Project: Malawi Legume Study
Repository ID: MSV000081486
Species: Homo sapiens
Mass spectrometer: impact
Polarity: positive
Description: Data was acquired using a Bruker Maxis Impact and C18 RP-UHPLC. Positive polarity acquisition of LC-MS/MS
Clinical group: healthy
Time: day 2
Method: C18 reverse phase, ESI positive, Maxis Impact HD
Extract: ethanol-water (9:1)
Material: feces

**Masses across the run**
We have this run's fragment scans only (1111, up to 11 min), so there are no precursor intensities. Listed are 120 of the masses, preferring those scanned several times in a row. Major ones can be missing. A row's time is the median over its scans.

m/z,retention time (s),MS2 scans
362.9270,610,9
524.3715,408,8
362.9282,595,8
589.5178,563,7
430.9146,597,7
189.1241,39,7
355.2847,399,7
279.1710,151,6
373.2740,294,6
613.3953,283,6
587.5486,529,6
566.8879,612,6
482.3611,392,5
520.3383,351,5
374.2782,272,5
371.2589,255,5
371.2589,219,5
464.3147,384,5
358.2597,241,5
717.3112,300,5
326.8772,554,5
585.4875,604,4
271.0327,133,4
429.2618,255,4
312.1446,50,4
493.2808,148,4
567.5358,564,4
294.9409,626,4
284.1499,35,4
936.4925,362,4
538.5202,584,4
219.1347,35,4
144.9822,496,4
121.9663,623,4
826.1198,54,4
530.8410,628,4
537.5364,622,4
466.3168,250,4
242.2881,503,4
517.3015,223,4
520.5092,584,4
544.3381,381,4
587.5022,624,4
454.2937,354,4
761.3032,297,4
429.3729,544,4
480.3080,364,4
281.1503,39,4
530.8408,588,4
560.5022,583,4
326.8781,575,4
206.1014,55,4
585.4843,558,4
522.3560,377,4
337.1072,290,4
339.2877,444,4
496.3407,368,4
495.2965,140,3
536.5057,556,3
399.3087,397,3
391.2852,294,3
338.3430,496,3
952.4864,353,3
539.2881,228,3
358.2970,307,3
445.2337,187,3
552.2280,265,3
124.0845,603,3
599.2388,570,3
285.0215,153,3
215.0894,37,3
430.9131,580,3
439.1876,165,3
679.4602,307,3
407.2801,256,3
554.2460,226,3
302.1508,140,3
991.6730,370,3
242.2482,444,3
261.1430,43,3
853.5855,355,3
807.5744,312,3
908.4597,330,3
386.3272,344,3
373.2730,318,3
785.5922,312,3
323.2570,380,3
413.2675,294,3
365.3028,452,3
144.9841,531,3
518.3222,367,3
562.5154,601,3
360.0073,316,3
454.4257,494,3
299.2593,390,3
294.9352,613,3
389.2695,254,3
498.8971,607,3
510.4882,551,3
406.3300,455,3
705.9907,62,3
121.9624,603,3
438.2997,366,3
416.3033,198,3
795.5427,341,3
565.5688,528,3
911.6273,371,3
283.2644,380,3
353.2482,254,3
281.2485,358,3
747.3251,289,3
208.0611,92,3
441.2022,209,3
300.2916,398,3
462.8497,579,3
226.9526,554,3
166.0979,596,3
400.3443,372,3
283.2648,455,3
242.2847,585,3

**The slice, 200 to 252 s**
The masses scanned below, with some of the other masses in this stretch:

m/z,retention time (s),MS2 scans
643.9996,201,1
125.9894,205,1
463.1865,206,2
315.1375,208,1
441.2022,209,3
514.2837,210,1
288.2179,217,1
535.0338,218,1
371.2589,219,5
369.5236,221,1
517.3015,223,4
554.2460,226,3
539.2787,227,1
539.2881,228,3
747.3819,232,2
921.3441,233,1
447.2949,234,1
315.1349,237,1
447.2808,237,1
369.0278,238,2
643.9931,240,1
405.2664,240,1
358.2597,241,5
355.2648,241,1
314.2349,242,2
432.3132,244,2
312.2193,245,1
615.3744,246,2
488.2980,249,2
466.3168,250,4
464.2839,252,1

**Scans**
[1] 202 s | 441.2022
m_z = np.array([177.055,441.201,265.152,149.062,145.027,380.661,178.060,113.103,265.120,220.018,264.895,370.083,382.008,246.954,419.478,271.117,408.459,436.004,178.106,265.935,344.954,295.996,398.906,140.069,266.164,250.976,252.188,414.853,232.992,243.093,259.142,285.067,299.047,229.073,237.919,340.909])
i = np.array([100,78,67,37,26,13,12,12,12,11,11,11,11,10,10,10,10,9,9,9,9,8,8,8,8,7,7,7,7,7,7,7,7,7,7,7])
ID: [M+H]+ of C24H28N2O6; probably Diferuloyl putrescine, COc1cc(C=CC(=O)NCCCCNC(=O)C=Cc2ccc(O)c(OC)c2)ccc1O or a near isomer.

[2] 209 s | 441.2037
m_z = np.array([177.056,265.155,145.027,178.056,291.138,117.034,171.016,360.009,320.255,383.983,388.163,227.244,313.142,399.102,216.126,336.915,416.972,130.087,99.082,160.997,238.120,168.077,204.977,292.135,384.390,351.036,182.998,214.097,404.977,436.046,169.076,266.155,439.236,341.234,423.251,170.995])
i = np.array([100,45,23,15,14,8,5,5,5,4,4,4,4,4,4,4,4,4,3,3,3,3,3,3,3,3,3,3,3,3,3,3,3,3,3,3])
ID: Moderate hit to Diferuloyl putrescine, COc1cc(C=CC(=O)NCCCCNC(=O)C=Cc2ccc(O)c(OC)c2)ccc1O; C24H28N2O6 as [M+H]+. The formula is firmer than the structure.
Fragment ions: 117.034 = C8H5O+; 145.027 = C9H5O2+; 177.056 = C10H9O3+; 265.155 = C14H21N2O3+; 266.155 = C18H20NO+; 291.138 = C20H19O2+; 292.135 = C19H18NO2+

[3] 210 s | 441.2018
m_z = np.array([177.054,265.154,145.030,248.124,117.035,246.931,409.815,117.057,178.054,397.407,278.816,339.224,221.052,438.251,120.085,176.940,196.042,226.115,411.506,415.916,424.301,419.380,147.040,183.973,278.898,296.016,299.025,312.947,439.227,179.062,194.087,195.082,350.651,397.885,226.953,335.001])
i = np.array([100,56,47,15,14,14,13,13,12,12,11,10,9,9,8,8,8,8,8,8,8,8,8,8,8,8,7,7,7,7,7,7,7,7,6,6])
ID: [M+H]+ of C24H28N2O6; probably Diferuloyl putrescine, COc1cc(C=CC(=O)NCCCCNC(=O)C=Cc2ccc(O)c(OC)c2)ccc1O or a near isomer. Class: Cinnamic acids and derivatives.
Candidates for C24H28N2O6 [M+H]+, with the chance of each: Diferuloyl putrescine, COc1cc(C=CC(=O)NCCCCNC(=O)C=Cc2ccc(O)c(OC)c2)ccc1O 0.45; COc1ccc(C=CC(=O)NCCCCNC(=O)C=Cc2ccc(OC)c(O)c2)cc1O 0.13; COc1cc(C=CC(=O)NCCCCNC(=O)C=Cc2cccc(O)c2OC)ccc1O 0.04; COc1cc(C=CC(=O)N(CCCCN)C(=O)C=Cc2ccc(O)c(OC)c2)ccc1O 0.03; not listed 0.35
Fragment ions: 147.040 = C4H7N2O4+; 177.054 = C10H9O3+; 265.154 = C14H21N2O3+

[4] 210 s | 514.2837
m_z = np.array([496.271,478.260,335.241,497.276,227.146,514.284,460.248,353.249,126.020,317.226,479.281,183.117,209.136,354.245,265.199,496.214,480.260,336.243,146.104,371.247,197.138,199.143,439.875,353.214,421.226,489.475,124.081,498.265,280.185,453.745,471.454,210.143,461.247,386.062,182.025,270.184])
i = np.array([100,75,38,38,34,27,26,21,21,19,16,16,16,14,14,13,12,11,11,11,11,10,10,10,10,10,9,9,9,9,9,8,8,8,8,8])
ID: Ion C26H44NO7S+, likely [M+H]+ of C26H43NO7S; structure open. Class: Steroids and steroid derivatives.
Candidates, with the chance of each: 7-oxo-taurodeoxycholate, CC(CCC(=O)NCCS(=O)(=O)O)C1CCC2C3C(=O)CC4CC(O)CCC4(C)C3CC(O)C12C as [M+H]+ 0.21; CC(CCC(=O)NCCS(=O)(=O)O)C1CCC2C3C(O)CC4C(O)C(O)CCC4(C)C3CC(O)C12C as [M+H-H2O]+ 0.03; not listed 0.76
Fragment ions: 126.020 = C5H4NO3+; 183.117 = C14H15+; 209.136 = C13H21S+; 227.146 = C13H23OS+; 265.199 = C17H29S+; 270.184 = C18H24NO+; 317.226 = C24H29+; 421.226 = C20H37O7S+; 478.260 = C26H40NO5S+; 496.271 = C26H42NO6S+; 514.284 = C26H44NO7S+ precursor

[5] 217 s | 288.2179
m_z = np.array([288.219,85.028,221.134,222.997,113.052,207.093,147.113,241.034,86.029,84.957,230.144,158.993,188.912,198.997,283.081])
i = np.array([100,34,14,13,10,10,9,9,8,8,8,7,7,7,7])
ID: Ion formula probably C15H30NO4+.

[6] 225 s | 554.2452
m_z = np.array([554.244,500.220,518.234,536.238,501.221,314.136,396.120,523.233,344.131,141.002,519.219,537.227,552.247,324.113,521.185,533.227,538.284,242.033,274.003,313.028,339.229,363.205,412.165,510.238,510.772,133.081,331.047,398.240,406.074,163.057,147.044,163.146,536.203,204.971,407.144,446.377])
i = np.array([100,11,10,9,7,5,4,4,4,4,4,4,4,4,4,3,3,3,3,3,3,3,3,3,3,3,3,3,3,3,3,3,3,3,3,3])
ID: Precursor loses H2O to 536.238. Tentative formulas, best first: C25H42NNaO9P+ 0.12. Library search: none.

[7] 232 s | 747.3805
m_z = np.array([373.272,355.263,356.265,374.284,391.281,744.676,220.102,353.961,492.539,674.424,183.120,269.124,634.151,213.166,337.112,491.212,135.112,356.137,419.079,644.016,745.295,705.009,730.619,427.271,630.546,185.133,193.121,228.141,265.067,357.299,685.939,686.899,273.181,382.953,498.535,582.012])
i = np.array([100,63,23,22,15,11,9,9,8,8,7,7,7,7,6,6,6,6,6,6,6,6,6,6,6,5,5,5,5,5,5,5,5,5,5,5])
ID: Ion C36H59O16+, likely [M+H]+ of C36H58O16; structure open.
Fragment ions: 185.133 = C14H17+; 193.121 = C12H17O2+; 269.124 = C10H21O8+; 337.112 = C13H21O10+; 355.263 = C24H35O2+; 357.299 = C21H41O4+; 373.272 = C24H37O3+; 419.079 = C16H19O13+; 427.271 = C23H39O7+; 491.212 = C22H35O12+

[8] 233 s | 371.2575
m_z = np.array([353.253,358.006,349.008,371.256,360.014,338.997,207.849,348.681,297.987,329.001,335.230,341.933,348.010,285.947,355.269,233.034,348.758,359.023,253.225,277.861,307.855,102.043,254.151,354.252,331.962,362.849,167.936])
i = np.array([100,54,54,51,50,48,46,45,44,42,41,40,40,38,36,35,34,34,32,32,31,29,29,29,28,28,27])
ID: Ion formula C24H35O3+; adduct and structure open. This scan alone may not settle the call. Some main peaks are unassigned, so the spectrum may be mixed.

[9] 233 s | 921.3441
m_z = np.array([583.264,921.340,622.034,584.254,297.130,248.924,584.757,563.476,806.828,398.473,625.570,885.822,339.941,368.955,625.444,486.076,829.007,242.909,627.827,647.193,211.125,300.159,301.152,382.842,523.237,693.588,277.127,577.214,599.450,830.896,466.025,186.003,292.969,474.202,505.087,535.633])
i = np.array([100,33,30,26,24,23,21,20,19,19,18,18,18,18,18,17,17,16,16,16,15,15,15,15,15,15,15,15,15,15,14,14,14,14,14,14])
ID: Ion formula probably C42H58NaO21+. This scan alone may not settle the call. Some main peaks are unassigned, so the spectrum may be mixed.

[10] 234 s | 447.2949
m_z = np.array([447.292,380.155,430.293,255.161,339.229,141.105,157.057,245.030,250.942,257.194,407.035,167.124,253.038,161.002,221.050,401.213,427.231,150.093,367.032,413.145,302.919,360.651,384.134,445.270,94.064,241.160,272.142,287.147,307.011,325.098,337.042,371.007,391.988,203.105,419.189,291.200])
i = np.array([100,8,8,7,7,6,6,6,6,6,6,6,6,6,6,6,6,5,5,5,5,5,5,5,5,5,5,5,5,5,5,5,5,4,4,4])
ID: Ion formula probably C21H44NaO8+. Another ion of the same compound would help confirm this.

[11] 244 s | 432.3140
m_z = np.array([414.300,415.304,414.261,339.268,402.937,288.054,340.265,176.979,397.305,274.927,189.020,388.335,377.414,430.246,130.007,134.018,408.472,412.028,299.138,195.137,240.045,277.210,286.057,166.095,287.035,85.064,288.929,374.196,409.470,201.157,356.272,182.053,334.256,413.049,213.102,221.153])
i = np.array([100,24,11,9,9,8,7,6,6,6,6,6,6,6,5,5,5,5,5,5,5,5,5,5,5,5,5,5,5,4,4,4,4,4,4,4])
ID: Ion formula C26H42NO4+; adduct and structure open.
Fragment ions: 85.064 = C5H9O+; 195.137 = C12H19O2+; 221.153 = C14H21O2+; 334.256 = C24H32N+; 339.268 = C24H35O+; 340.265 = C23H34NO+; 414.300 = C26H40NO3+

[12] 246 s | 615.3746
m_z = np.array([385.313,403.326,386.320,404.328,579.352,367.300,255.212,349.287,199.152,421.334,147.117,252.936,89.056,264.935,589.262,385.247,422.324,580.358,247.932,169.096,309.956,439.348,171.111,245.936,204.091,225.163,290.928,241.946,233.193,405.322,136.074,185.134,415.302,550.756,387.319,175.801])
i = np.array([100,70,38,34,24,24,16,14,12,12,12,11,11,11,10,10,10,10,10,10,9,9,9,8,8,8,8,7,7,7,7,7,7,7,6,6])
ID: Ion formula C32H55O11+; adduct and structure open. Class: Steroids and steroid derivatives.
Fragment ions: 147.117 = C11H15+; 185.134 = C14H17+; 225.163 = C17H21+; 255.212 = C19H27+; 385.313 = C26H41O2+; 405.322 = C22H45O6+; 421.334 = C26H45O4+; 579.352 = C32H51O9+

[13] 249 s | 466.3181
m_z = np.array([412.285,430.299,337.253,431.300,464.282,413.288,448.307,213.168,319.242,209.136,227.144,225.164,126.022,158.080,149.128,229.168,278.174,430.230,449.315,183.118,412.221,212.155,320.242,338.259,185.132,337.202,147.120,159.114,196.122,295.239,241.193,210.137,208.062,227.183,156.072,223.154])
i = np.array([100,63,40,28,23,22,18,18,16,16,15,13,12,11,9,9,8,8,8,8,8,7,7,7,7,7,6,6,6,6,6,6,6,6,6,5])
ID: Formula C26H43NO6, ion [M+H]+. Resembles glycocholic acid (CC(CCC(O)=NCC(=O)O)C1CCC2C3C(O)CC4CC(O)CCC4(C)C3CC(O)C12C) but not peak for peak; possibly an isomer. Belongs to Steroids and steroid derivatives.
Fragment ions: 158.080 = C7H12NO3+; 183.118 = C14H15+; 185.132 = C14H17+; 223.154 = C10H23O5+; 225.164 = C17H21+; 227.144 = C16H19O+; 319.242 = C24H31+; 320.242 = C16H34NO5+; 337.253 = C24H33O+; 412.285 = C26H38NO3+; 430.299 = C26H40NO4+; 448.307 = C26H42NO5+

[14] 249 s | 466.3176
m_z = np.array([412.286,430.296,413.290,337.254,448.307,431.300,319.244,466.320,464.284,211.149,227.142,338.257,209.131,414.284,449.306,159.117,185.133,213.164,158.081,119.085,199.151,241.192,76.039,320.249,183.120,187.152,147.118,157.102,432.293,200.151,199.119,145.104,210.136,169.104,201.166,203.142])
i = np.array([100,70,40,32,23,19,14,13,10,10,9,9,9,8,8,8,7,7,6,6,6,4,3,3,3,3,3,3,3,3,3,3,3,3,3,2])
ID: glycocholic acid, C26H43NO6, [M+H]+, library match (level 2). SMILES CC(CCC(O)=NCC(=O)O)C1CCC2C3C(O)CC4CC(O)CCC4(C)C3CC(O)C12C.
Fragment ions: 157.102 = C12H13+; 158.081 = C7H12NO3+ from *C(C)CCC(O)=NCC(=O)O; 159.117 = C12H15+; 185.133 = C14H17+; 211.149 = C16H19+; 213.164 = C16H21+; 227.142 = C16H19O+; 319.244 = C24H31+; 337.254 = C24H33O+; 412.286 = C26H38NO3+; 430.296 = C26H40NO4+; 448.307 = C26H42NO5+; 466.320 = C26H44NO6+ precursor

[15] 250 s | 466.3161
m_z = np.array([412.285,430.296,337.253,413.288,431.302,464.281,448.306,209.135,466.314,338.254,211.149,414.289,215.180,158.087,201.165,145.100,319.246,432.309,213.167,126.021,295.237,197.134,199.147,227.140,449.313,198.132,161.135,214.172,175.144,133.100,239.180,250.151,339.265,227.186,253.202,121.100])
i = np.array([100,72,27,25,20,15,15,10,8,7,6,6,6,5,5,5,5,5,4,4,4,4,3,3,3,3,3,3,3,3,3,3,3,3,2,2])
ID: Tentative: glycocholic acid (C26H43NO6, [M+H]+), CC(CCC(O)=NCC(=O)O)C1CCC2C3C(O)CC4CC(O)CCC4(C)C3CC(O)C12C, or a close isomer. (Lipids and lipid-like molecules > Steroids and steroid derivatives).
Fragment ions: 197.134 = C15H17+; 199.147 = C15H19+; 201.165 = C15H21+; 211.149 = C16H19+; 215.180 = C16H23+; 239.180 = C18H23+; 319.246 = C17H35O5+; 337.253 = C24H33O+; 412.285 = C26H38NO3+; 430.296 = C26H40NO4+; 448.306 = C26H42NO5+; 466.314 = C26H44NO6+ precursor

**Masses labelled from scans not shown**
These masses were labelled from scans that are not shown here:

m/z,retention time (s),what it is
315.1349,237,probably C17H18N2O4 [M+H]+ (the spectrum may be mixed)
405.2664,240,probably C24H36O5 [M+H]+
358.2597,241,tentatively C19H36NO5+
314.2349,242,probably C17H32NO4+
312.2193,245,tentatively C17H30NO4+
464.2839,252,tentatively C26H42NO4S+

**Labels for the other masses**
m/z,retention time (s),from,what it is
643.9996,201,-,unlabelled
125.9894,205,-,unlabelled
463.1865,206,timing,probably [M+Na]+ of the molecule that gives 441.2022 (likely Diferuloyl putrescine or an isomer)
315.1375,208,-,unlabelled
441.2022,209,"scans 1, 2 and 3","likely Diferuloyl putrescine or an isomer, C24H28N2O6 [M+H]+"
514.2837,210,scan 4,probably C26H43NO7S [M+H]+
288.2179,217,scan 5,tentatively C15H30NO4+
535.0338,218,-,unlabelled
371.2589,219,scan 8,probably C24H35O3+ (the spectrum may be mixed)
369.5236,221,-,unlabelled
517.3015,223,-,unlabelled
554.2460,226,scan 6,unlabelled
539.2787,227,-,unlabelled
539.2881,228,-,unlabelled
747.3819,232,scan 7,probably C36H58O16 [M+H]+
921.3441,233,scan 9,tentatively C42H58NaO21+ (the spectrum may be mixed)
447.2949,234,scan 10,tentatively C21H44NaO8+
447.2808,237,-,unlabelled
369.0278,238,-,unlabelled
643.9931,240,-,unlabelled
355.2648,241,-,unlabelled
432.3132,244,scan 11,C26H42NO4+
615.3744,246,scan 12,C32H55O11+
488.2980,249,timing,probably [M+Na]+ of the molecule that gives 466.3168 (putatively glycocholic acid)
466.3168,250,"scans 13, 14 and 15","putatively glycocholic acid, C26H43NO6 [M+H]+"

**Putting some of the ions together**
- At 209 s, 2 masses probably come from one molecule, likely Diferuloyl putrescine or an isomer (C24H28N2O6): 441.2022 [M+H]+ and 463.1865 [M+Na]+.
- At 250 s, 2 masses probably come from one molecule, putatively glycocholic acid (C26H43NO6): 466.3168 [M+H]+ and 488.2980 [M+Na]+.